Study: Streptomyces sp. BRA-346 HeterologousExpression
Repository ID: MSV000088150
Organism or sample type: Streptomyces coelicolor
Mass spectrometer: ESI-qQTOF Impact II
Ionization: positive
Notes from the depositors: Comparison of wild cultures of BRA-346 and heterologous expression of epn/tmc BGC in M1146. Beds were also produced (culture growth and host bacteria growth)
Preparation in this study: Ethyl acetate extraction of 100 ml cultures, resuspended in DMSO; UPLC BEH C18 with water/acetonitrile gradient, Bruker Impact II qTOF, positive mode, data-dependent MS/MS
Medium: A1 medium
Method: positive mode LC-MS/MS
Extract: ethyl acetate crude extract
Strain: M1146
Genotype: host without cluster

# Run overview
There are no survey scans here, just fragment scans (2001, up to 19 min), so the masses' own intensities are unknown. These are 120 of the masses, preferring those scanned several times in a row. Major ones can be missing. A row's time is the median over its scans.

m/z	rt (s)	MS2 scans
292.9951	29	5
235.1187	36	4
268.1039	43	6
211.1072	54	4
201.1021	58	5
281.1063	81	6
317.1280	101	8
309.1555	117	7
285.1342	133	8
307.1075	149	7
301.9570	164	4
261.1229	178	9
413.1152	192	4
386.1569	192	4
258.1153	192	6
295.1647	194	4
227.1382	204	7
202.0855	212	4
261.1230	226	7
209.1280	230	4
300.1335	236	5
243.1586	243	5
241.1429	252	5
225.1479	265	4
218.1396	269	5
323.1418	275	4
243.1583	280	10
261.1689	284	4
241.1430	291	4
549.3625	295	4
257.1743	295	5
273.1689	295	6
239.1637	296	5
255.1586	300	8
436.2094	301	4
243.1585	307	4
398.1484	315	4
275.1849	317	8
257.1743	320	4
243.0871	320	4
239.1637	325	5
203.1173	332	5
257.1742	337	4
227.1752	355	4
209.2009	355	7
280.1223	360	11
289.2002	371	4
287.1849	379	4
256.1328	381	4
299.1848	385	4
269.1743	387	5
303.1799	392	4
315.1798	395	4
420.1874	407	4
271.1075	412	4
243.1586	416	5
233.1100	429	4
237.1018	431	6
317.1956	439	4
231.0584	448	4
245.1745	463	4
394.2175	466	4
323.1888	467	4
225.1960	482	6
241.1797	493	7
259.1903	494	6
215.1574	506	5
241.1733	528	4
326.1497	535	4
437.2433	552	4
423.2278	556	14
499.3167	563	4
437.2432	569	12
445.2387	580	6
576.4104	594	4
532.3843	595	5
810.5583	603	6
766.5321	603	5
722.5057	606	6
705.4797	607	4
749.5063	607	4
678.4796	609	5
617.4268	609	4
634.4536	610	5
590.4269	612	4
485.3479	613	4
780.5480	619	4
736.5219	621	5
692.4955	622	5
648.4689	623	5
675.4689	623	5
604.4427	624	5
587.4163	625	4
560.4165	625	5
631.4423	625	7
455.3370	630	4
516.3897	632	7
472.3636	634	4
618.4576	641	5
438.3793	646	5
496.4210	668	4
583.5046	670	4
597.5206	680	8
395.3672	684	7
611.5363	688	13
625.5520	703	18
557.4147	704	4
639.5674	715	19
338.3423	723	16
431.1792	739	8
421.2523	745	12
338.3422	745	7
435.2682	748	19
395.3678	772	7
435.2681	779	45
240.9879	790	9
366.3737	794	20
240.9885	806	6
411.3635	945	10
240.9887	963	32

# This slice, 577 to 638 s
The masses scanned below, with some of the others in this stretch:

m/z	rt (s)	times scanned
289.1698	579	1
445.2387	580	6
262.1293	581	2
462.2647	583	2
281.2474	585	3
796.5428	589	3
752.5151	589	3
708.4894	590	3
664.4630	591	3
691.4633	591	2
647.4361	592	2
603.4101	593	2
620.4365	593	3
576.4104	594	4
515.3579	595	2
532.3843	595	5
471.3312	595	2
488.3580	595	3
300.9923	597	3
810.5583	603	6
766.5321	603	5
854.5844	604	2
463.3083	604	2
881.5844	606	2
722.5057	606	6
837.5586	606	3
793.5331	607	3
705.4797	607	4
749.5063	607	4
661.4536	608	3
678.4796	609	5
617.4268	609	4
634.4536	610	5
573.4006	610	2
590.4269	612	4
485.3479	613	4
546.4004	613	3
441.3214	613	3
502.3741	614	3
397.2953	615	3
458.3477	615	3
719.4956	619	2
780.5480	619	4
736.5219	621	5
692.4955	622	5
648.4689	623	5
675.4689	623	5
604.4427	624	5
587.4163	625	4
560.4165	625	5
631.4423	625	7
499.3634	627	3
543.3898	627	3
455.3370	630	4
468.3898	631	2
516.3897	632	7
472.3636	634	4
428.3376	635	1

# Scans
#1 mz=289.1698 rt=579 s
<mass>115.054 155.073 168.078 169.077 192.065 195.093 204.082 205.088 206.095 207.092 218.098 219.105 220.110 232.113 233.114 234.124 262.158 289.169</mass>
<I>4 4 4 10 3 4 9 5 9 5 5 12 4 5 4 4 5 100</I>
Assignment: Tentative composition C20H21N2+.

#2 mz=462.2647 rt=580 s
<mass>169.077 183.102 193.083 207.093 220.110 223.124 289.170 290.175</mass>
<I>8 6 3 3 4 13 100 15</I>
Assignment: Tentative composition C30H32N5+. A better scan would help confirm this. (p = 0.78).
Candidates for C30H31N5 [M+H]+, with the chance of each:
  Cc1ccc(N(C=NN=C(N)N(c2ccc(C)cc2)c2ccc(C)cc2)c2ccc(C)cc2)cc1: 0.25
  not listed: 0.75
Fragment ions:
  m/z 289.170 C20H21N2+
  m/z 223.124 C15H15N2+

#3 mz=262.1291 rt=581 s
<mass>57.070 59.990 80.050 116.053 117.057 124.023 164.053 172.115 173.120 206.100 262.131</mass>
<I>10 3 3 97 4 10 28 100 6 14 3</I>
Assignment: C12H24NOS2+; most likely C12H23NOS2 as [M+H]+. No structure assigned. (p = 0.83).
Candidates for C12H23NOS2 [M+H]+, with the chance of each:
  CCCCN(CCCC)C(=S)SCC(C)=O (in silico): 0.15
  CCCCN(CCCC)C(=S)SCC1CO1 (in silico): 0.03
  not listed: 0.82
Fragment ions:
  m/z 262.131 C12H24NOS2+ (precursor)
  m/z 172.115 C9H18NS+
  m/z 116.053 C5H10NS+
  m/z 57.070 C4H9+

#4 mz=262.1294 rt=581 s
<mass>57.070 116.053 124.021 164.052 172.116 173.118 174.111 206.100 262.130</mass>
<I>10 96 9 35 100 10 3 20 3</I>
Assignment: C12H24NOS2+; most likely C12H23NOS2 as [M+H]+. No structure assigned. A better scan would help confirm this. (p = 0.79).
Candidates for C12H23NOS2 [M+H]+, with the chance of each:
  CCCCN(CCCC)C(=S)SCC(C)=O (in silico): 0.11
  not listed: 0.89
Fragment ions:
  m/z 262.130 C12H24NOS2+ (precursor)
  m/z 172.116 C9H18NS+
  m/z 124.021 C6H6NS+
  m/z 116.053 C5H10NS+
  m/z 57.070 C4H9+

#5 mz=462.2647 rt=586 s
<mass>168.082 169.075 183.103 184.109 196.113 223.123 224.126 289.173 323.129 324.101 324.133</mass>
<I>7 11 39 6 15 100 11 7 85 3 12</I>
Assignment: Tentative composition C30H32N5+. (p = 0.80).
Fragment ions:
  m/z 323.129 C21H15N4+
  m/z 223.123 C15H15N2+
  m/z 196.113 C14H14N+
  m/z 183.103 C13H13N+•

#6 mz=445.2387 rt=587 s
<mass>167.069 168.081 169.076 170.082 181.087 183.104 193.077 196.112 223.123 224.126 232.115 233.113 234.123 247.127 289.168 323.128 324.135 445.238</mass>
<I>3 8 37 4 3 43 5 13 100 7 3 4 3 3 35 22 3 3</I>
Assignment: Tentative composition C30H29N4+. This ion alone may not settle the call. (p = 0.77).
Fragment ions:
  m/z 445.238 C30H29N4+ (precursor)
  m/z 223.123 C15H15N2+
  m/z 196.112 C14H14N+
  m/z 193.077 C13H9N2+
  m/z 183.104 C13H13N+•
  m/z 169.076 C11H9N2+
  m/z 168.081 C12H10N+

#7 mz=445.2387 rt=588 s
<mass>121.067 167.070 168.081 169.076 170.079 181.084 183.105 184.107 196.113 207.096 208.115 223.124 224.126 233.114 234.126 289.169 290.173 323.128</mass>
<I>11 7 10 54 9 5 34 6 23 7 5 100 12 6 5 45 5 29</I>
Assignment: Tentative composition C30H29N4+. This ion alone may not settle the call. (p = 0.77).
Fragment ions:
  m/z 323.128 C21H15N4+
  m/z 289.169 C20H21N2+
  m/z 223.124 C15H15N2+
  m/z 196.113 C14H14N+
  m/z 183.105 C13H13N+•
  m/z 169.076 C11H9N2+
  m/z 168.081 C12H10N+

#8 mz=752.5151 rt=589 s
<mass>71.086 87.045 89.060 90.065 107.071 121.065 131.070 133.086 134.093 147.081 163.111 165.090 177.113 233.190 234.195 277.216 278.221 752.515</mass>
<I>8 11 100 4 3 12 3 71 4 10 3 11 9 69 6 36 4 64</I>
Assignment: [M+NH4]+ of C38H70O13, probably CC(C)(C)CC(C)(C)c1ccc(OCCOCCOCCOCCOCCOCCOCCOCCOCCOCCOCCOCCO)cc1. (p = 0.74).
Candidates for C38H70O13 [M+NH4]+, with the chance of each:
  CC(C)(C)CC(C)(C)c1ccc(OCCOCCOCCOCCOCCOCCOCCOCCOCCOCCOCCOCCO)cc1: 0.74
  CCCCCCCCc1ccc(OCCOCCOCCOCCOCCOCCOCCOCCOCCOCCOCCOCCO)cc1: 0.04
  not listed: 0.22
Fragment ions:
  m/z 752.515 C38H74NO13+ (precursor)
  m/z 277.216 C18H29O2+ from *CCOCCOc1ccc(C(C)(C)CC(C)(C)C)cc1
  m/z 233.190 C16H25O+ from *CCOc1ccc(C(C)(C)CC(C)(C)C)cc1
  m/z 177.113 C8H17O4+ from *CCOCCOCCOCCO
  m/z 165.090 C10H13O2+
  m/z 147.081 C10H11O+
  m/z 133.086 C6H13O3+ from *CCOCCOCCO
  m/z 121.065 C8H9O+
  m/z 89.060 C4H9O2+ from *CCOCCO
  m/z 87.045 C4H7O2+
  m/z 71.086 C5H11+ from *CC(C)(C)C

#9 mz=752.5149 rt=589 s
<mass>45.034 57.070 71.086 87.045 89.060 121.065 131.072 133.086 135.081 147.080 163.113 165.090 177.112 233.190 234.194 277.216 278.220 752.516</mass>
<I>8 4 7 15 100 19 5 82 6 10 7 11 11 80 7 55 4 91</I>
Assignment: [M+NH4]+ of C38H70O13; best candidate, uncertain: CC(C)(C)CC(C)(C)c1ccc(OCCOCCOCCOCCOCCOCCOCCOCCOCCOCCOCCOCCO)cc1. (p = 0.58).
Candidates for C38H70O13 [M+NH4]+, with the chance of each:
  CC(C)(C)CC(C)(C)c1ccc(OCCOCCOCCOCCOCCOCCOCCOCCOCCOCCOCCOCCO)cc1: 0.58
  CCCCCCCCc1ccc(OCCOCCOCCOCCOCCOCCOCCOCCOCCOCCOCCOCCO)cc1: 0.08
  not listed: 0.34
Fragment ions:
  m/z 752.516 C38H74NO13+ (precursor)
  m/z 277.216 C18H29O2+
  m/z 233.190 C16H25O+
  m/z 177.112 C8H17O4+
  m/z 165.090 C10H13O2+
  m/z 147.080 C10H11O+
  m/z 135.081 C9H11O+
  m/z 133.086 C6H13O3+
  m/z 121.065 C8H9O+
  m/z 89.060 C4H9O2+
  m/z 87.045 C4H7O2+
  m/z 71.086 C5H11+
  m/z 57.070 C4H9+
  m/z 45.034 C2H5O+

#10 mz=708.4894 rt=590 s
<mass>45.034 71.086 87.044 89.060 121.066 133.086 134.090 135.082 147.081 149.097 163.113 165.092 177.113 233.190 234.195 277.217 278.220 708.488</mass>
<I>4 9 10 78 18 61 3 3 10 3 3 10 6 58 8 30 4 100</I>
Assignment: [M+NH4]+ of C36H66O12; best candidate, uncertain: Octoxynol-11, CC(C)(C)CC(C)(C)c1ccc(OCCOCCOCCOCCOCCOCCOCCOCCOCCOCCOCCO)cc1. (p = 0.56).
Candidates for C36H66O12 [M+NH4]+, with the chance of each:
  Octoxynol-11, CC(C)(C)CC(C)(C)c1ccc(OCCOCCOCCOCCOCCOCCOCCOCCOCCOCCOCCO)cc1: 0.56
  CCCCCCCCc1ccc(OCCOCCOCCOCCOCCOCCOCCOCCOCCOCCOCCO)cc1: 0.08
  not listed: 0.36
Fragment ions:
  m/z 708.488 C36H70NO12+ (precursor)
  m/z 277.217 C18H29O2+
  m/z 233.190 C16H25O+
  m/z 177.113 C8H17O4+
  m/z 165.092 C10H13O2+
  m/z 147.081 C10H11O+
  m/z 133.086 C6H13O3+
  m/z 121.066 C8H9O+
  m/z 89.060 C4H9O2+
  m/z 87.044 C4H7O2+
  m/z 71.086 C5H11+
  m/z 45.034 C2H5O+

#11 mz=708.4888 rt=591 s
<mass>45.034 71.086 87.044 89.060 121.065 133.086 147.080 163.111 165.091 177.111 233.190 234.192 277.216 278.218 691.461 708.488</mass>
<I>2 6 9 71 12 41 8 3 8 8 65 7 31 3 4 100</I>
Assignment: [M+NH4]+ of C36H66O12; best candidate, uncertain: Octoxynol-11, CC(C)(C)CC(C)(C)c1ccc(OCCOCCOCCOCCOCCOCCOCCOCCOCCOCCOCCO)cc1. (p = 0.56).
Candidates for C36H66O12 [M+NH4]+, with the chance of each:
  Octoxynol-11, CC(C)(C)CC(C)(C)c1ccc(OCCOCCOCCOCCOCCOCCOCCOCCOCCOCCOCCO)cc1: 0.56
  CCCCCCCCc1ccc(OCCOCCOCCOCCOCCOCCOCCOCCOCCOCCOCCO)cc1: 0.08
  not listed: 0.36
Fragment ions:
  m/z 708.488 C36H70NO12+ (precursor)
  m/z 691.461 C36H67O12+
  m/z 277.216 C18H29O2+
  m/z 233.190 C16H25O+
  m/z 177.111 C8H17O4+
  m/z 165.091 C10H13O2+
  m/z 147.080 C10H11O+
  m/z 133.086 C6H13O3+
  m/z 121.065 C8H9O+
  m/z 89.060 C4H9O2+
  m/z 87.044 C4H7O2+
  m/z 71.086 C5H11+

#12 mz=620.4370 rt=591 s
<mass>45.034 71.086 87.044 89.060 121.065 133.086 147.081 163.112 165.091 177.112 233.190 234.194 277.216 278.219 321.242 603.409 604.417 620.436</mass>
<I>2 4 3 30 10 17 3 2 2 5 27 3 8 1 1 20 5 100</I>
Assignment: [M+NH4]+ of C32H58O10; best candidate, uncertain: Igepal CA, CC(C)(C)CC(C)(C)c1ccc(OCCOCCOCCOCCOCCOCCOCCOCCOCCO)cc1. (p = 0.58).
Candidates for C32H58O10 [M+NH4]+, with the chance of each:
  Igepal CA, CC(C)(C)CC(C)(C)c1ccc(OCCOCCOCCOCCOCCOCCOCCOCCOCCO)cc1: 0.58
  CCCCCCCCc1ccc(OCCOCCOCCOCCOCCOCCOCCOCCOCCO)cc1: 0.13
  not listed: 0.29
Fragment ions:
  m/z 620.436 C32H62NO10+ (precursor)
  m/z 603.409 C32H59O10+
  m/z 321.242 C20H33O3+
  m/z 277.216 C18H29O2+
  m/z 233.190 C16H25O+
  m/z 177.112 C8H17O4+
  m/z 165.091 C10H13O2+
  m/z 163.112 C11H15O+
  m/z 147.081 C10H11O+
  m/z 133.086 C6H13O3+
  m/z 121.065 C8H9O+
  m/z 89.060 C4H9O2+
  m/z 87.044 C4H7O2+
  m/z 71.086 C5H11+
  m/z 45.034 C2H5O+

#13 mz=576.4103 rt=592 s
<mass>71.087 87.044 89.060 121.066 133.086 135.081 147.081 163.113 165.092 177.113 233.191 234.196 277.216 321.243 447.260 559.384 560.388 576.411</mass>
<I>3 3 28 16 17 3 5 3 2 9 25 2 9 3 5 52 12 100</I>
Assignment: [M+NH4]+ of C30H54O9, probably Anapoe-X-114, CC(C)(C)CC(C)(C)c1ccc(OCCOCCOCCOCCOCCOCCOCCOCCO)cc1. (p = 0.74). Class: Benzene and substituted derivatives.
Candidates for C30H54O9 [M+NH4]+, with the chance of each:
  Anapoe-X-114, CC(C)(C)CC(C)(C)c1ccc(OCCOCCOCCOCCOCCOCCOCCOCCO)cc1: 0.74
  CCCCCCCCc1ccc(OCCOCCOCCOCCOCCOCCOCCOCCO)cc1: 0.04
  not listed: 0.22
Fragment ions:
  m/z 576.411 C30H58NO9+ (precursor)
  m/z 559.384 C30H55O9+
  m/z 447.260 C22H39O9+ from *c1ccc(OCCOCCOCCOCCOCCOCCOCCOCCO)cc1
  m/z 277.216 C18H29O2+ from *CCOCCOc1ccc(C(C)(C)CC(C)(C)C)cc1
  m/z 233.191 C16H25O+ from *CCOc1ccc(C(C)(C)CC(C)(C)C)cc1
  m/z 177.113 C8H17O4+ from *CCOCCOCCOCCO
  m/z 163.113 C11H15O+
  m/z 147.081 C10H11O+
  m/z 133.086 C6H13O3+ from *CCOCCOCCO
  m/z 121.066 C8H9O+
  m/z 89.060 C4H9O2+ from *CCOCCO
  m/z 87.044 C4H7O2+

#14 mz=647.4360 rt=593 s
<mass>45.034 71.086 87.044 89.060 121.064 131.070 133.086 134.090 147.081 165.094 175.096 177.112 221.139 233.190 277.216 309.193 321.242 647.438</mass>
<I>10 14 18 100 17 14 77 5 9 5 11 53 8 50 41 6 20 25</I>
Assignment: C34H63O11+; most likely C34H62O11 as [M+H]+. No structure assigned. (p = 0.90).
Candidates for C34H62O11 [M+H]+, with the chance of each:
  Oxtoxynol-10, CC(C)(C)CC(C)(C)c1ccc(OCCOCCOCCOCCOCCOCCOCCOCCOCCOCCO)cc1: 0.46
  not listed: 0.54
Fragment ions:
  m/z 647.438 C34H63O11+ (precursor)
  m/z 321.242 C20H33O3+
  m/z 277.216 C18H29O2+
  m/z 233.190 C16H25O+
  m/z 221.139 C10H21O5+
  m/z 177.112 C8H17O4+
  m/z 175.096 C8H15O4+
  m/z 133.086 C6H13O3+
  m/z 131.070 C6H11O3+
  m/z 121.064 C8H9O+
  m/z 89.060 C4H9O2+
  m/z 87.044 C4H7O2+
  m/z 71.086 C5H11+
  m/z 45.034 C2H5O+

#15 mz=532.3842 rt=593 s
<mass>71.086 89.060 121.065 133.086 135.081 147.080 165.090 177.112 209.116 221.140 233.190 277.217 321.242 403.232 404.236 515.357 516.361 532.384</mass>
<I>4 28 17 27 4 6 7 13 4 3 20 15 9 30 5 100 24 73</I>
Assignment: [M+NH4]+ of C28H50O8, probably CC(C)(C)CC(C)(C)c1ccc(OCCOCCOCCOCCOCCOCCOCCO)cc1. (p = 0.76). Class: Benzene and substituted derivatives.
Candidates for C28H50O8 [M+NH4]+, with the chance of each:
  CC(C)(C)CC(C)(C)c1ccc(OCCOCCOCCOCCOCCOCCOCCO)cc1: 0.76
  CCCCCC(C)(C)c1ccc(OCCOCCOCCOCCOCCOCCOCCO)cc1: 0.04
  not listed: 0.20
Fragment ions:
  m/z 532.384 C28H54NO8+ (precursor)
  m/z 515.357 C28H51O8+
  m/z 403.232 C20H35O8+ from *c1ccc(OCCOCCOCCOCCOCCOCCOCCO)cc1
  m/z 277.217 C18H29O2+ from *CCOCCOc1ccc(C(C)(C)CC(C)(C)C)cc1
  m/z 233.190 C16H25O+ from *CCOc1ccc(C(C)(C)CC(C)(C)C)cc1
  m/z 165.090 C10H13O2+
  m/z 147.080 C10H11O+
  m/z 135.081 C9H11O+
  m/z 121.065 C8H9O+

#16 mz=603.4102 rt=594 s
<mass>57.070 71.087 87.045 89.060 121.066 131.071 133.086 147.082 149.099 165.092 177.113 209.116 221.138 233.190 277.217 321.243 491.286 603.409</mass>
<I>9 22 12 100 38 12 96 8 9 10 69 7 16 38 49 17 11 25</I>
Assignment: Elutes with scan 12, and together they fit one molecule, C32H58O10, as [M+NH4]+ there and [M+H]+ here. [M+H]+ of C32H58O10; best candidate, uncertain: Igepal CA, CC(C)(C)CC(C)(C)c1ccc(OCCOCCOCCOCCOCCOCCOCCOCCOCCO)cc1. (p = 0.56). Class: Benzene and substituted derivatives.
Candidates for C32H58O10 [M+H]+, with the chance of each:
  Igepal CA, CC(C)(C)CC(C)(C)c1ccc(OCCOCCOCCOCCOCCOCCOCCOCCOCCO)cc1: 0.56
  not listed: 0.44
Fragment ions:
  m/z 603.409 C32H59O10+ (precursor)
  m/z 491.286 C24H43O10+
  m/z 321.243 C20H33O3+
  m/z 277.217 C18H29O2+
  m/z 233.190 C16H25O+
  m/z 221.138 C10H21O5+
  m/z 133.086 C6H13O3+
  m/z 131.071 C6H11O3+
  m/z 89.060 C4H9O2+
  m/z 87.045 C4H7O2+
  m/z 57.070 C4H9+

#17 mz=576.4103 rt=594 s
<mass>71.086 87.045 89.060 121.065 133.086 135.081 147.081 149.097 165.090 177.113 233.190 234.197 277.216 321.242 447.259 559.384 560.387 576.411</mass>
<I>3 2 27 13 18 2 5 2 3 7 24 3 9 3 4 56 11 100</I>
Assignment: [M+NH4]+ of C30H54O9; best candidate, uncertain: Anapoe-X-114, CC(C)(C)CC(C)(C)c1ccc(OCCOCCOCCOCCOCCOCCOCCOCCO)cc1. (p = 0.51).
Candidates for C30H54O9 [M+NH4]+, with the chance of each:
  Anapoe-X-114, CC(C)(C)CC(C)(C)c1ccc(OCCOCCOCCOCCOCCOCCOCCOCCO)cc1: 0.51
  CCCCCCCCc1ccc(OCCOCCOCCOCCOCCOCCOCCOCCO)cc1: 0.11
  not listed: 0.38
Fragment ions:
  m/z 576.411 C30H58NO9+ (precursor)
  m/z 559.384 C30H55O9+
  m/z 447.259 C22H39O9+
  m/z 277.216 C18H29O2+
  m/z 233.190 C16H25O+
  m/z 177.113 C8H17O4+
  m/z 165.090 C10H13O2+
  m/z 149.097 C10H13O+
  m/z 147.081 C10H11O+
  m/z 135.081 C9H11O+
  m/z 133.086 C6H13O3+
  m/z 121.065 C8H9O+
  m/z 89.060 C4H9O2+
  m/z 71.086 C5H11+

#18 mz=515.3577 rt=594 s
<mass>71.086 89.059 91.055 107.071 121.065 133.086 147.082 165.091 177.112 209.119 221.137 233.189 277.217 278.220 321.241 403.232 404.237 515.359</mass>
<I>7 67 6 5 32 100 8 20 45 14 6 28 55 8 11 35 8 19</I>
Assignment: Comes out with scan 15, and together they fit one molecule, C28H50O8, as [M+NH4]+ there and [M+H]+ here. [M+H]+ of C28H50O8, probably CC(C)(C)CC(C)(C)c1ccc(OCCOCCOCCOCCOCCOCCOCCO)cc1. (p = 0.71).
Candidates for C28H50O8 [M+H]+, with the chance of each:
  CC(C)(C)CC(C)(C)c1ccc(OCCOCCOCCOCCOCCOCCOCCO)cc1: 0.71
  not listed: 0.29
Fragment ions:
  m/z 515.359 C28H51O8+ (precursor)
  m/z 403.232 C20H35O8+ from *c1ccc(OCCOCCOCCOCCOCCOCCOCCO)cc1
  m/z 321.241 C20H33O3+ from *CCOCCOCCOc1ccc(C(C)(C)CC(C)(C)C)cc1
  m/z 277.217 C18H29O2+ from *CCOCCOc1ccc(C(C)(C)CC(C)(C)C)cc1
  m/z 233.189 C16H25O+ from *CCOc1ccc(C(C)(C)CC(C)(C)C)cc1
  m/z 165.091 C10H13O2+
  m/z 121.065 C8H9O+
  m/z 107.071 C4H11O3+ from *OCCOCCO
  m/z 71.086 C5H11+ from *CC(C)(C)C

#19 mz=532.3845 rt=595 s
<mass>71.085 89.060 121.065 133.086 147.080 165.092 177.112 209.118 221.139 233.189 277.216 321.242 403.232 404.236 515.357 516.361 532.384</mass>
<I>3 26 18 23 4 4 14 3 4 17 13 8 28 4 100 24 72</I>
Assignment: [M+NH4]+ of C28H50O8, probably CC(C)(C)CC(C)(C)c1ccc(OCCOCCOCCOCCOCCOCCOCCO)cc1. (p = 0.76). Class: Benzene and substituted derivatives.
Candidates for C28H50O8 [M+NH4]+, with the chance of each:
  CC(C)(C)CC(C)(C)c1ccc(OCCOCCOCCOCCOCCOCCOCCO)cc1: 0.76
  CCCCCC(C)(C)c1ccc(OCCOCCOCCOCCOCCOCCOCCO)cc1: 0.04
  not listed: 0.20
Fragment ions:
  m/z 532.384 C28H54NO8+ (precursor)
  m/z 515.357 C28H51O8+
  m/z 403.232 C20H35O8+ from *c1ccc(OCCOCCOCCOCCOCCOCCOCCO)cc1
  m/z 277.216 C18H29O2+ from *CCOCCOc1ccc(C(C)(C)CC(C)(C)C)cc1
  m/z 233.189 C16H25O+ from *CCOc1ccc(C(C)(C)CC(C)(C)C)cc1
  m/z 165.092 C10H13O2+
  m/z 121.065 C8H9O+

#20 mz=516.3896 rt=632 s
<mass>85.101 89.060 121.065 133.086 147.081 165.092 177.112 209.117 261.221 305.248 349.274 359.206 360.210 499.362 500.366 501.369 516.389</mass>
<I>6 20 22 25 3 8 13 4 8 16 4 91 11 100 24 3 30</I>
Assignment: C28H54NO7+; most likely C28H50O7 as [M+NH4]+. No structure assigned. (p = 0.99).
Candidates for C28H50O7 [M+NH4]+, with the chance of each:
  CCCCCCCCCCc1ccc(OCCOCCOCCOCCOCCOCCO)cc1: 0.20
  not listed: 0.80
Fragment ions:
  m/z 516.389 C28H54NO7+ (precursor)
  m/z 499.362 C28H51O7+
  m/z 359.206 C18H31O7+
  m/z 261.221 C18H29O+
  m/z 209.117 C12H17O3+
  m/z 165.092 C10H13O2+
  m/z 121.065 C8H9O+
  m/z 85.101 C6H13+

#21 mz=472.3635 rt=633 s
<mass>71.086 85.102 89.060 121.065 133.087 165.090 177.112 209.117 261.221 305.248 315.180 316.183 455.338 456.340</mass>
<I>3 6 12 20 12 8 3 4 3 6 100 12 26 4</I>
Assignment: C26H50NO6+; most likely C26H46O6 as [M+NH4]+. No structure assigned. (p = 0.98).
Candidates for C26H46O6 [M+NH4]+, with the chance of each:
  CCCCCCCC(C)(C)c1ccc(OCCOCCOCCOCCOCCO)cc1 (in silico): 0.07
  CCCCCCCCCCc1ccc(OCCOCCOCCOCCOCCO)cc1 (in silico): 0.06
  not listed: 0.87
Fragment ions:
  m/z 455.338 C26H47O6+
  m/z 315.180 C16H27O6+
  m/z 209.117 C12H17O3+
  m/z 165.090 C10H13O2+
  m/z 121.065 C8H9O+
  m/z 85.102 C6H13+

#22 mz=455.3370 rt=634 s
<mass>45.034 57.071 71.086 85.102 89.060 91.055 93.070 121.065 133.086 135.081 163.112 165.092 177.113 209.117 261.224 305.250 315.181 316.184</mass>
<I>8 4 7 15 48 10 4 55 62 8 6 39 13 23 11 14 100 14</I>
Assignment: Comes out with scan 21, and the two masses fit one molecule, C26H46O6, as [M+NH4]+ there and [M+H]+ here. The ion is then C26H47O6+.
Fragment ions:
  m/z 315.181 C16H27O6+
  m/z 209.117 C12H17O3+
  m/z 165.092 C10H13O2+
  m/z 163.112 C11H15O+
  m/z 135.081 C9H11O+
  m/z 121.065 C8H9O+
  m/z 93.070 C7H9+
  m/z 91.055 C7H7+
  m/z 85.102 C6H13+
  m/z 71.086 C5H11+
  m/z 57.071 C4H9+
  m/z 45.034 C2H5O+

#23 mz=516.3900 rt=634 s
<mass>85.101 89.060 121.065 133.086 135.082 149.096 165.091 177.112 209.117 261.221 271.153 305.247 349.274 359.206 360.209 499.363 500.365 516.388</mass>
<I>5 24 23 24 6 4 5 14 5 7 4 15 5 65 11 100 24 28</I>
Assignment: C28H54NO7+; most likely C28H50O7 as [M+NH4]+. No structure assigned. (p = 0.99).
Candidates for C28H50O7 [M+NH4]+, with the chance of each:
  CCCCCCCCCCc1ccc(OCCOCCOCCOCCOCCOCCO)cc1: 0.20
  not listed: 0.80
Fragment ions:
  m/z 516.388 C28H54NO7+ (precursor)
  m/z 499.363 C28H51O7+
  m/z 359.206 C18H31O7+
  m/z 261.221 C18H29O+
  m/z 209.117 C12H17O3+
  m/z 165.091 C10H13O2+
  m/z 121.065 C8H9O+
  m/z 85.101 C6H13+

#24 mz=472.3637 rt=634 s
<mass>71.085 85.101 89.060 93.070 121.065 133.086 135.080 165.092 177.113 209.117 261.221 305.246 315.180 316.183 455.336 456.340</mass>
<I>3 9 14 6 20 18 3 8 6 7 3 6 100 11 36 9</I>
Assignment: C26H50NO6+; most likely C26H46O6 as [M+NH4]+. No structure assigned. (p = 0.95). Class: Benzene and substituted derivatives.
Fragment ions:
  m/z 455.336 C26H47O6+
  m/z 315.180 C16H27O6+
  m/z 209.117 C12H17O3+
  m/z 165.092 C10H13O2+
  m/z 121.065 C8H9O+
  m/z 93.070 C7H9+
  m/z 85.101 C6H13+

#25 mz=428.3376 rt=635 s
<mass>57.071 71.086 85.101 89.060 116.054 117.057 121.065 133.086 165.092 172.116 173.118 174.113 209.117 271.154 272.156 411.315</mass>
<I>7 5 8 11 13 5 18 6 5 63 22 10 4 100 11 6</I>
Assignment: Tentative composition C24H46NO5+. (p = 0.84).
Fragment ions:
  m/z 271.154 C14H23O5+
  m/z 174.113 C8H16NO3+
  m/z 165.092 C10H13O2+
  m/z 121.065 C8H9O+
  m/z 85.101 C6H13+
  m/z 71.086 C5H11+
  m/z 57.071 C4H9+

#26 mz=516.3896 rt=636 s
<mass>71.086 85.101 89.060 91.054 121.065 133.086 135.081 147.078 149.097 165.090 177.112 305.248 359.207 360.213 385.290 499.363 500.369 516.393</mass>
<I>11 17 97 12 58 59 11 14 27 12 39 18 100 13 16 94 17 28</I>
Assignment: C28H54NO7+; most likely C28H50O7 as [M+NH4]+. No structure assigned. (p = 0.98).
Candidates for C28H50O7 [M+NH4]+, with the chance of each:
  CCCCCCCCCCc1ccc(OCCOCCOCCOCCOCCOCCO)cc1: 0.20
  not listed: 0.80
Fragment ions:
  m/z 516.393 C28H54NO7+ (precursor)
  m/z 499.363 C28H51O7+
  m/z 359.207 C18H31O7+
  m/z 165.090 C10H13O2+
  m/z 149.097 C10H13O+
  m/z 135.081 C9H11O+
  m/z 121.065 C8H9O+
  m/z 91.054 C7H7+
  m/z 85.101 C6H13+
  m/z 71.086 C5H11+

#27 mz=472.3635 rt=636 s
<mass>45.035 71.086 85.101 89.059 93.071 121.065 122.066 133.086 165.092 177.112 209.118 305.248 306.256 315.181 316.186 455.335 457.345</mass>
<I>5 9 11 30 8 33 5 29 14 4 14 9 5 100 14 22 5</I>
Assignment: C26H50NO6+; most likely C26H46O6 as [M+NH4]+. No structure assigned. (p = 0.98). Class: Benzene and substituted derivatives.
Candidates for C26H46O6 [M+NH4]+, with the chance of each:
  CCCCCCCC(C)(C)c1ccc(OCCOCCOCCOCCOCCO)cc1 (in silico): 0.07
  CCCCCCCCCCc1ccc(OCCOCCOCCOCCOCCO)cc1 (in silico): 0.06
  not listed: 0.87
Fragment ions:
  m/z 315.181 C16H27O6+
  m/z 209.118 C12H17O3+
  m/z 121.065 C8H9O+
  m/z 85.101 C6H13+
  m/z 71.086 C5H11+

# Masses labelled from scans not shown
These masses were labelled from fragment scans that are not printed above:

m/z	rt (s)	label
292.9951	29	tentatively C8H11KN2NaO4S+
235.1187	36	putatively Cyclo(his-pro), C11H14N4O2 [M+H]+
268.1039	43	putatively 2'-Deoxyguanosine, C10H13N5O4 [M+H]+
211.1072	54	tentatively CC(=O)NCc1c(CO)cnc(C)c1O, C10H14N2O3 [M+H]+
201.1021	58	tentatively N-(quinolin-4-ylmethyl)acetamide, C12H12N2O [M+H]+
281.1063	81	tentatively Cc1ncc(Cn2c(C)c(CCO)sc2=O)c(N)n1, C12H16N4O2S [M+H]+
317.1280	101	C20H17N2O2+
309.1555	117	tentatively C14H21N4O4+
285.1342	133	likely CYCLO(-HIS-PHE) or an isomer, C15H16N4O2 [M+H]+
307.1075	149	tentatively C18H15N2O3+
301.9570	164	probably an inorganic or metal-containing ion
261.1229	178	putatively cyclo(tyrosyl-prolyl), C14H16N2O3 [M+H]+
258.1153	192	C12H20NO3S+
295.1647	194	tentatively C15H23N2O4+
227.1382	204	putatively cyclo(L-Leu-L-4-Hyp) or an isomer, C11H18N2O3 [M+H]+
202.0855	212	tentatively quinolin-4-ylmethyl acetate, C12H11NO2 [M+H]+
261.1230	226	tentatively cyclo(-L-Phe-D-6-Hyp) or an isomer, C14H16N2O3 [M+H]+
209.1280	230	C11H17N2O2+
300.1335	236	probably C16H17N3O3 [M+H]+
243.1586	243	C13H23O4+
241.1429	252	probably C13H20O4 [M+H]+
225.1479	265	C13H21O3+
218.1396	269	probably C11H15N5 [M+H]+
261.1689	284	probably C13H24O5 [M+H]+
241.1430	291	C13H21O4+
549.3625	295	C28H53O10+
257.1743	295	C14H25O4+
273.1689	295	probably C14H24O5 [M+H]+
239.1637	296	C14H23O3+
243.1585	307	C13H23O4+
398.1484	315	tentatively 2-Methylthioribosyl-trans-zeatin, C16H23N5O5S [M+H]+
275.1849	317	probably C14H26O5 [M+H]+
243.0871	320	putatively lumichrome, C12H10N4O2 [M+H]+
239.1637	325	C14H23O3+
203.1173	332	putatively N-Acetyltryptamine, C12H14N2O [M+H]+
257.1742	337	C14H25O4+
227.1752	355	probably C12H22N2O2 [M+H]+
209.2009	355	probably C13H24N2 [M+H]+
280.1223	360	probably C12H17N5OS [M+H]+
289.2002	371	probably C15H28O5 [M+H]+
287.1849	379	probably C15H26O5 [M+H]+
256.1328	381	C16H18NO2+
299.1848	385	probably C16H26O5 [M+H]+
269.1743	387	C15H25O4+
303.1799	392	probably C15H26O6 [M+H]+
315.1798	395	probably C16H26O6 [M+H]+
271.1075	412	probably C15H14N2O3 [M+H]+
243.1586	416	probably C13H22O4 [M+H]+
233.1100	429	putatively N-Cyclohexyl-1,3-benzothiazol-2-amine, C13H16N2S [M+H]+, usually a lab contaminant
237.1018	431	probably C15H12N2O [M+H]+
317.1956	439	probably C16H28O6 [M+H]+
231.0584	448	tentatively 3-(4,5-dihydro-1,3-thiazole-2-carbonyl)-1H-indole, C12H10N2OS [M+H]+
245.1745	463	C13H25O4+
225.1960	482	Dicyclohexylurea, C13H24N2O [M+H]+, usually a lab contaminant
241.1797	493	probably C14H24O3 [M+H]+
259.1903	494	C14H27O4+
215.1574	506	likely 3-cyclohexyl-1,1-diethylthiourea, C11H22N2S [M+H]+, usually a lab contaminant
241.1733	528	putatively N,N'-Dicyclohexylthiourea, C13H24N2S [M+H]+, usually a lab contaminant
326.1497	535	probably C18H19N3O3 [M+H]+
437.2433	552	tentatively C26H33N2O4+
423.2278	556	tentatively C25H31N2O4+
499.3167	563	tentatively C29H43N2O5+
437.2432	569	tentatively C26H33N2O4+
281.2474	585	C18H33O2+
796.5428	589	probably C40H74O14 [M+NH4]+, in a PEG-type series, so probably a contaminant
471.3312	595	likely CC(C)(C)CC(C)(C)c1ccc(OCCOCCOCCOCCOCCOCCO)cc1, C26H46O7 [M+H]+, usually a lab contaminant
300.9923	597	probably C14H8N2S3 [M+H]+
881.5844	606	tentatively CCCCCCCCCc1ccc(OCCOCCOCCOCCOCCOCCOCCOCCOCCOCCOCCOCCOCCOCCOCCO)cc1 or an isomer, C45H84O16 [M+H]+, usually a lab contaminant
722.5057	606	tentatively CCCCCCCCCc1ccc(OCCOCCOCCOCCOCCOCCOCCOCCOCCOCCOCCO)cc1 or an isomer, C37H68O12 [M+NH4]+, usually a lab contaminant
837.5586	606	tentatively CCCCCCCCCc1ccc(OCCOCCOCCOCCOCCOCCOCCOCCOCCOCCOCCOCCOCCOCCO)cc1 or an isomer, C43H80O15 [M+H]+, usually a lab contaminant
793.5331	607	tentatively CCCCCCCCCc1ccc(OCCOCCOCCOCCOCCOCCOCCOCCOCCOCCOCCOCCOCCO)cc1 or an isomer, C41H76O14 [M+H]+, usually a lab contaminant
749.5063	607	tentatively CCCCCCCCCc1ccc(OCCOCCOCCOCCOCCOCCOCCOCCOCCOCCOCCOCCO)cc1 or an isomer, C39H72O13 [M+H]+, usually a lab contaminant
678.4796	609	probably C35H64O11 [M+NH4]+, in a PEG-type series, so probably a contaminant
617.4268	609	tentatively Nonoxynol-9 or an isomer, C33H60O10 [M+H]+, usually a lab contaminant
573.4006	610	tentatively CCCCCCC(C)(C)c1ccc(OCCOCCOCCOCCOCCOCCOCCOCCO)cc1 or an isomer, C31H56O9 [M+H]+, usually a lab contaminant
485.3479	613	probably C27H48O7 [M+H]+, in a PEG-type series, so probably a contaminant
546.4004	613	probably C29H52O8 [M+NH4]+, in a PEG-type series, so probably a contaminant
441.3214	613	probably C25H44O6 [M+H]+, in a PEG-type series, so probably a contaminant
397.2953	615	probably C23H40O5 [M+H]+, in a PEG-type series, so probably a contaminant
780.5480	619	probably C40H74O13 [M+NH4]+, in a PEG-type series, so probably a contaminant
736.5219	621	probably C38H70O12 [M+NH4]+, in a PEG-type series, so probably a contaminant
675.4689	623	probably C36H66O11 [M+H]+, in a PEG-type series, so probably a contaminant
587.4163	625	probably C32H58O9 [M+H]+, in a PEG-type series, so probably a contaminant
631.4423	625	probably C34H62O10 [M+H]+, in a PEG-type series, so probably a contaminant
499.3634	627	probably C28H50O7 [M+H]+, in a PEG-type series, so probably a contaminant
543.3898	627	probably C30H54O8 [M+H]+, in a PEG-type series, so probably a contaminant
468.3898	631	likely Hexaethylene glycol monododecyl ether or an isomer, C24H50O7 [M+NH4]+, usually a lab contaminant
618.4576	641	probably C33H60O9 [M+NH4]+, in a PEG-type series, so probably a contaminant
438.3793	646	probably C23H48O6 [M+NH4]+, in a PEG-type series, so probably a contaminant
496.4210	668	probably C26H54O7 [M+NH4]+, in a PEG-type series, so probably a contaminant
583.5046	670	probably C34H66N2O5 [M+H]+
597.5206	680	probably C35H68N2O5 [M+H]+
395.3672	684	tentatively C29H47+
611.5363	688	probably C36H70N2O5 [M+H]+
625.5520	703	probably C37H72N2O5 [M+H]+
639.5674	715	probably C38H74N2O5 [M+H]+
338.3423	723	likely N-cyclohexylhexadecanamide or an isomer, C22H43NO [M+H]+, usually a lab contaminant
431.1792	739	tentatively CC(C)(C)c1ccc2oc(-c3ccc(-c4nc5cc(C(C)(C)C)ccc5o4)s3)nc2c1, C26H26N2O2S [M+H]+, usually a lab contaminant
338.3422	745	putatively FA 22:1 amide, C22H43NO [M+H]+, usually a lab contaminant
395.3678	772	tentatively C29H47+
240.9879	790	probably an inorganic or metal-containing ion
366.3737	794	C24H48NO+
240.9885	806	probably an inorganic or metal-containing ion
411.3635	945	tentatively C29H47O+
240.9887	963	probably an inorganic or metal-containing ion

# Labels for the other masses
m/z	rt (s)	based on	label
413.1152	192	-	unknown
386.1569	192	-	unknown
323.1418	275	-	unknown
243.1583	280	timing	probably [M+H-H2O]+ of the molecule that gives 261.1689 (C13H24O5)
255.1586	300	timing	probably [M+H-H2O]+ of the molecule that gives 273.1689 (C14H24O5)
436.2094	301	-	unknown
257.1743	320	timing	probably [M+H-H2O]+ of the molecule that gives 275.1849 (C14H26O5)
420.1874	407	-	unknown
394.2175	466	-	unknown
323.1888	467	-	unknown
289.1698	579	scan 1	tentatively C20H21N2+
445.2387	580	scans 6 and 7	tentatively C30H29N4+
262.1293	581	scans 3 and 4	probably C12H23NOS2 [M+H]+
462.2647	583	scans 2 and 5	tentatively C30H32N5+
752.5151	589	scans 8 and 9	likely CC(C)(C)CC(C)(C)c1ccc(OCCOCCOCCOCCOCCOCCOCCOCCOCCOCCOCCOCCO)cc1, C38H70O13 [M+NH4]+, usually a lab contaminant
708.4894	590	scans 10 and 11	tentatively Octoxynol-11, C36H66O12 [M+NH4]+, usually a lab contaminant
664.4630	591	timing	probably [M+NH4]+ of the molecule that gives 647.4361 (C34H62O11), in a PEG-type series, so probably a contaminant
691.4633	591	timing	probably [M+H]+ of the molecule that gives 708.4894 (tentatively Octoxynol-11), usually a lab contaminant
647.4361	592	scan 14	probably C34H62O11 [M+H]+, in a PEG-type series, so probably a contaminant
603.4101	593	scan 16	tentatively Igepal CA, C32H58O10 [M+H]+, usually a lab contaminant
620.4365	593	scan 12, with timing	probably [M+NH4]+ of the molecule that gives 603.4101 (tentatively Igepal CA), usually a lab contaminant
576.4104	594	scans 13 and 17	likely Anapoe-X-114, C30H54O9 [M+NH4]+, usually a lab contaminant
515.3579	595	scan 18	likely CC(C)(C)CC(C)(C)c1ccc(OCCOCCOCCOCCOCCOCCOCCO)cc1, C28H50O8 [M+H]+, usually a lab contaminant
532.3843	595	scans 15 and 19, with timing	probably [M+NH4]+ of the molecule that gives 515.3579 (C28H50O8), usually a lab contaminant
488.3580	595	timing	probably [M+NH4]+ of the molecule that gives 471.3312 (C26H46O7), usually a lab contaminant
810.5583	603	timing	probably [M+NH4]+ of the molecule that gives 793.5331 (C41H76O14), usually a lab contaminant
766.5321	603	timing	probably [M+NH4]+ of the molecule that gives 749.5063 (C39H72O13), usually a lab contaminant
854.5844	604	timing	probably [M+NH4]+ of the molecule that gives 837.5586 (C43H80O15), usually a lab contaminant
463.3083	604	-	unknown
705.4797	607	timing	probably [M+H]+ of the molecule that gives 722.5057 (C37H68O12), usually a lab contaminant
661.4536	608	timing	probably [M+H]+ of the molecule that gives 678.4796 (C35H64O11), in a PEG-type series, so probably a contaminant
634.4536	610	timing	probably [M+NH4]+ of the molecule that gives 617.4268 (tentatively Nonoxynol-9 or an isomer), usually a lab contaminant
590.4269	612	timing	probably [M+NH4]+ of the molecule that gives 573.4006 (C31H56O9), usually a lab contaminant
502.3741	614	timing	probably [M+NH4]+ of the molecule that gives 485.3479 (C27H48O7), in a PEG-type series, so probably a contaminant
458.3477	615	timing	probably [M+NH4]+ of the molecule that gives 441.3214 (C25H44O6), in a PEG-type series, so probably a contaminant
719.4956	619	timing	probably [M+H]+ of the molecule that gives 736.5219 (C38H70O12), in a PEG-type series, so probably a contaminant
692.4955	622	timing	probably [M+NH4]+ of the molecule that gives 675.4689 (C36H66O11), in a PEG-type series, so probably a contaminant
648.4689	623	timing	probably [M+NH4]+ of the molecule that gives 631.4423 (C34H62O10), in a PEG-type series, so probably a contaminant
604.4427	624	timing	probably [M+NH4]+ of the molecule that gives 587.4163 (C32H58O9), in a PEG-type series, so probably a contaminant
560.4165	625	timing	probably [M+NH4]+ of the molecule that gives 543.3898 (C30H54O8), in a PEG-type series, so probably a contaminant
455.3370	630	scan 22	probably C26H46O6 [M+H]+, in a PEG-type series, so probably a contaminant
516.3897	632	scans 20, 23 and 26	probably C28H50O7 [M+NH4]+, in a PEG-type series, so probably a contaminant
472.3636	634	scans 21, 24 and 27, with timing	probably [M+NH4]+ of the molecule that gives 455.3370 (C26H46O6), in a PEG-type series, so probably a contaminant
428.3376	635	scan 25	tentatively C24H46NO5+, in a PEG-type series, so probably a contaminant
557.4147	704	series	probably an ethoxylated polymer, one of a series 44.026 Da apart in neutral mass
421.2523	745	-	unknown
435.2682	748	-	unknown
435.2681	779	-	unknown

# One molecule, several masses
- At 284 s, 2 masses probably come from one molecule, C13H24O5: 261.1689 [M+H]+ and 243.1583 [M+H-H2O]+.
- At 295 s, 2 masses probably come from one molecule, C14H24O5: 273.1689 [M+H]+ and 255.1586 [M+H-H2O]+.
- At 317 s, 2 masses probably come from one molecule, C14H26O5: 275.1849 [M+H]+ and 257.1743 [M+H-H2O]+.
- At 590 s, 2 masses probably come from one molecule, tentatively Octoxynol-11 (C36H66O12), usually a lab contaminant: 708.4894 [M+NH4]+ and 691.4633 [M+H]+.
- At 592 s, 2 masses probably come from one molecule, C34H62O11, in a PEG-type series, so probably a contaminant: 647.4361 [M+H]+ and 664.4630 [M+NH4]+.
- At 593 s, 2 masses probably come from one molecule, tentatively Igepal CA (C32H58O10), usually a lab contaminant: 603.4101 [M+H]+ and 620.4365 [M+NH4]+.
- At 595 s, 2 masses probably come from one molecule, likely CC(C)(C)CC(C)(C)c1ccc(OCCOCCOCCOCCOCCOCCOCCO)cc1 (C28H50O8), usually a lab contaminant: 515.3579 [M+H]+ and 532.3843 [M+NH4]+.
- At 595 s, 2 masses probably come from one molecule, likely CC(C)(C)CC(C)(C)c1ccc(OCCOCCOCCOCCOCCOCCO)cc1 (C26H46O7), usually a lab contaminant: 471.3312 [M+H]+ and 488.3580 [M+NH4]+.
- At 606 s, 2 masses probably come from one molecule, tentatively CCCCCCCCCc1ccc(OCCOCCOCCOCCOCCOCCOCCOCCOCCOCCOCCO)cc1 or an isomer (C37H68O12), usually a lab contaminant: 722.5057 [M+NH4]+ and 705.4797 [M+H]+.
- At 606 s, 2 masses probably come from one molecule, tentatively CCCCCCCCCc1ccc(OCCOCCOCCOCCOCCOCCOCCOCCOCCOCCOCCOCCOCCOCCO)cc1 or an isomer (C43H80O15), usually a lab contaminant: 837.5586 [M+H]+ and 854.5844 [M+NH4]+.
- At 607 s, 2 masses probably come from one molecule, tentatively CCCCCCCCCc1ccc(OCCOCCOCCOCCOCCOCCOCCOCCOCCOCCOCCOCCOCCO)cc1 or an isomer (C41H76O14), usually a lab contaminant: 793.5331 [M+H]+ and 810.5583 [M+NH4]+.
- At 607 s, 2 masses probably come from one molecule, tentatively CCCCCCCCCc1ccc(OCCOCCOCCOCCOCCOCCOCCOCCOCCOCCOCCOCCO)cc1 or an isomer (C39H72O13), usually a lab contaminant: 749.5063 [M+H]+ and 766.5321 [M+NH4]+.
- At 609 s, 2 masses probably come from one molecule, C35H64O11, in a PEG-type series, so probably a contaminant: 678.4796 [M+NH4]+ and 661.4536 [M+H]+.
- At 609 s, 2 masses probably come from one molecule, tentatively Nonoxynol-9 or an isomer (C33H60O10), usually a lab contaminant: 617.4268 [M+H]+ and 634.4536 [M+NH4]+.
- At 610 s, 2 masses probably come from one molecule, tentatively CCCCCCC(C)(C)c1ccc(OCCOCCOCCOCCOCCOCCOCCOCCO)cc1 or an isomer (C31H56O9), usually a lab contaminant: 573.4006 [M+H]+ and 590.4269 [M+NH4]+.
- At 613 s, 2 masses probably come from one molecule, C27H48O7, in a PEG-type series, so probably a contaminant: 485.3479 [M+H]+ and 502.3741 [M+NH4]+.
- At 613 s, 2 masses probably come from one molecule, C25H44O6, in a PEG-type series, so probably a contaminant: 441.3214 [M+H]+ and 458.3477 [M+NH4]+.
- At 621 s, 2 masses probably come from one molecule, C38H70O12, in a PEG-type series, so probably a contaminant: 736.5219 [M+NH4]+ and 719.4956 [M+H]+.
- At 623 s, 2 masses probably come from one molecule, C36H66O11, in a PEG-type series, so probably a contaminant: 675.4689 [M+H]+ and 692.4955 [M+NH4]+.
- At 625 s, 2 masses probably come from one molecule, C32H58O9, in a PEG-type series, so probably a contaminant: 587.4163 [M+H]+ and 604.4427 [M+NH4]+.
- At 625 s, 2 masses probably come from one molecule, C34H62O10, in a PEG-type series, so probably a contaminant: 631.4423 [M+H]+ and 648.4689 [M+NH4]+.
- At 627 s, 2 masses probably come from one molecule, C30H54O8, in a PEG-type series, so probably a contaminant: 543.3898 [M+H]+ and 560.4165 [M+NH4]+.
- At 630 s, 2 masses probably come from one molecule, C26H46O6, in a PEG-type series, so probably a contaminant: 455.3370 [M+H]+ and 472.3636 [M+NH4]+.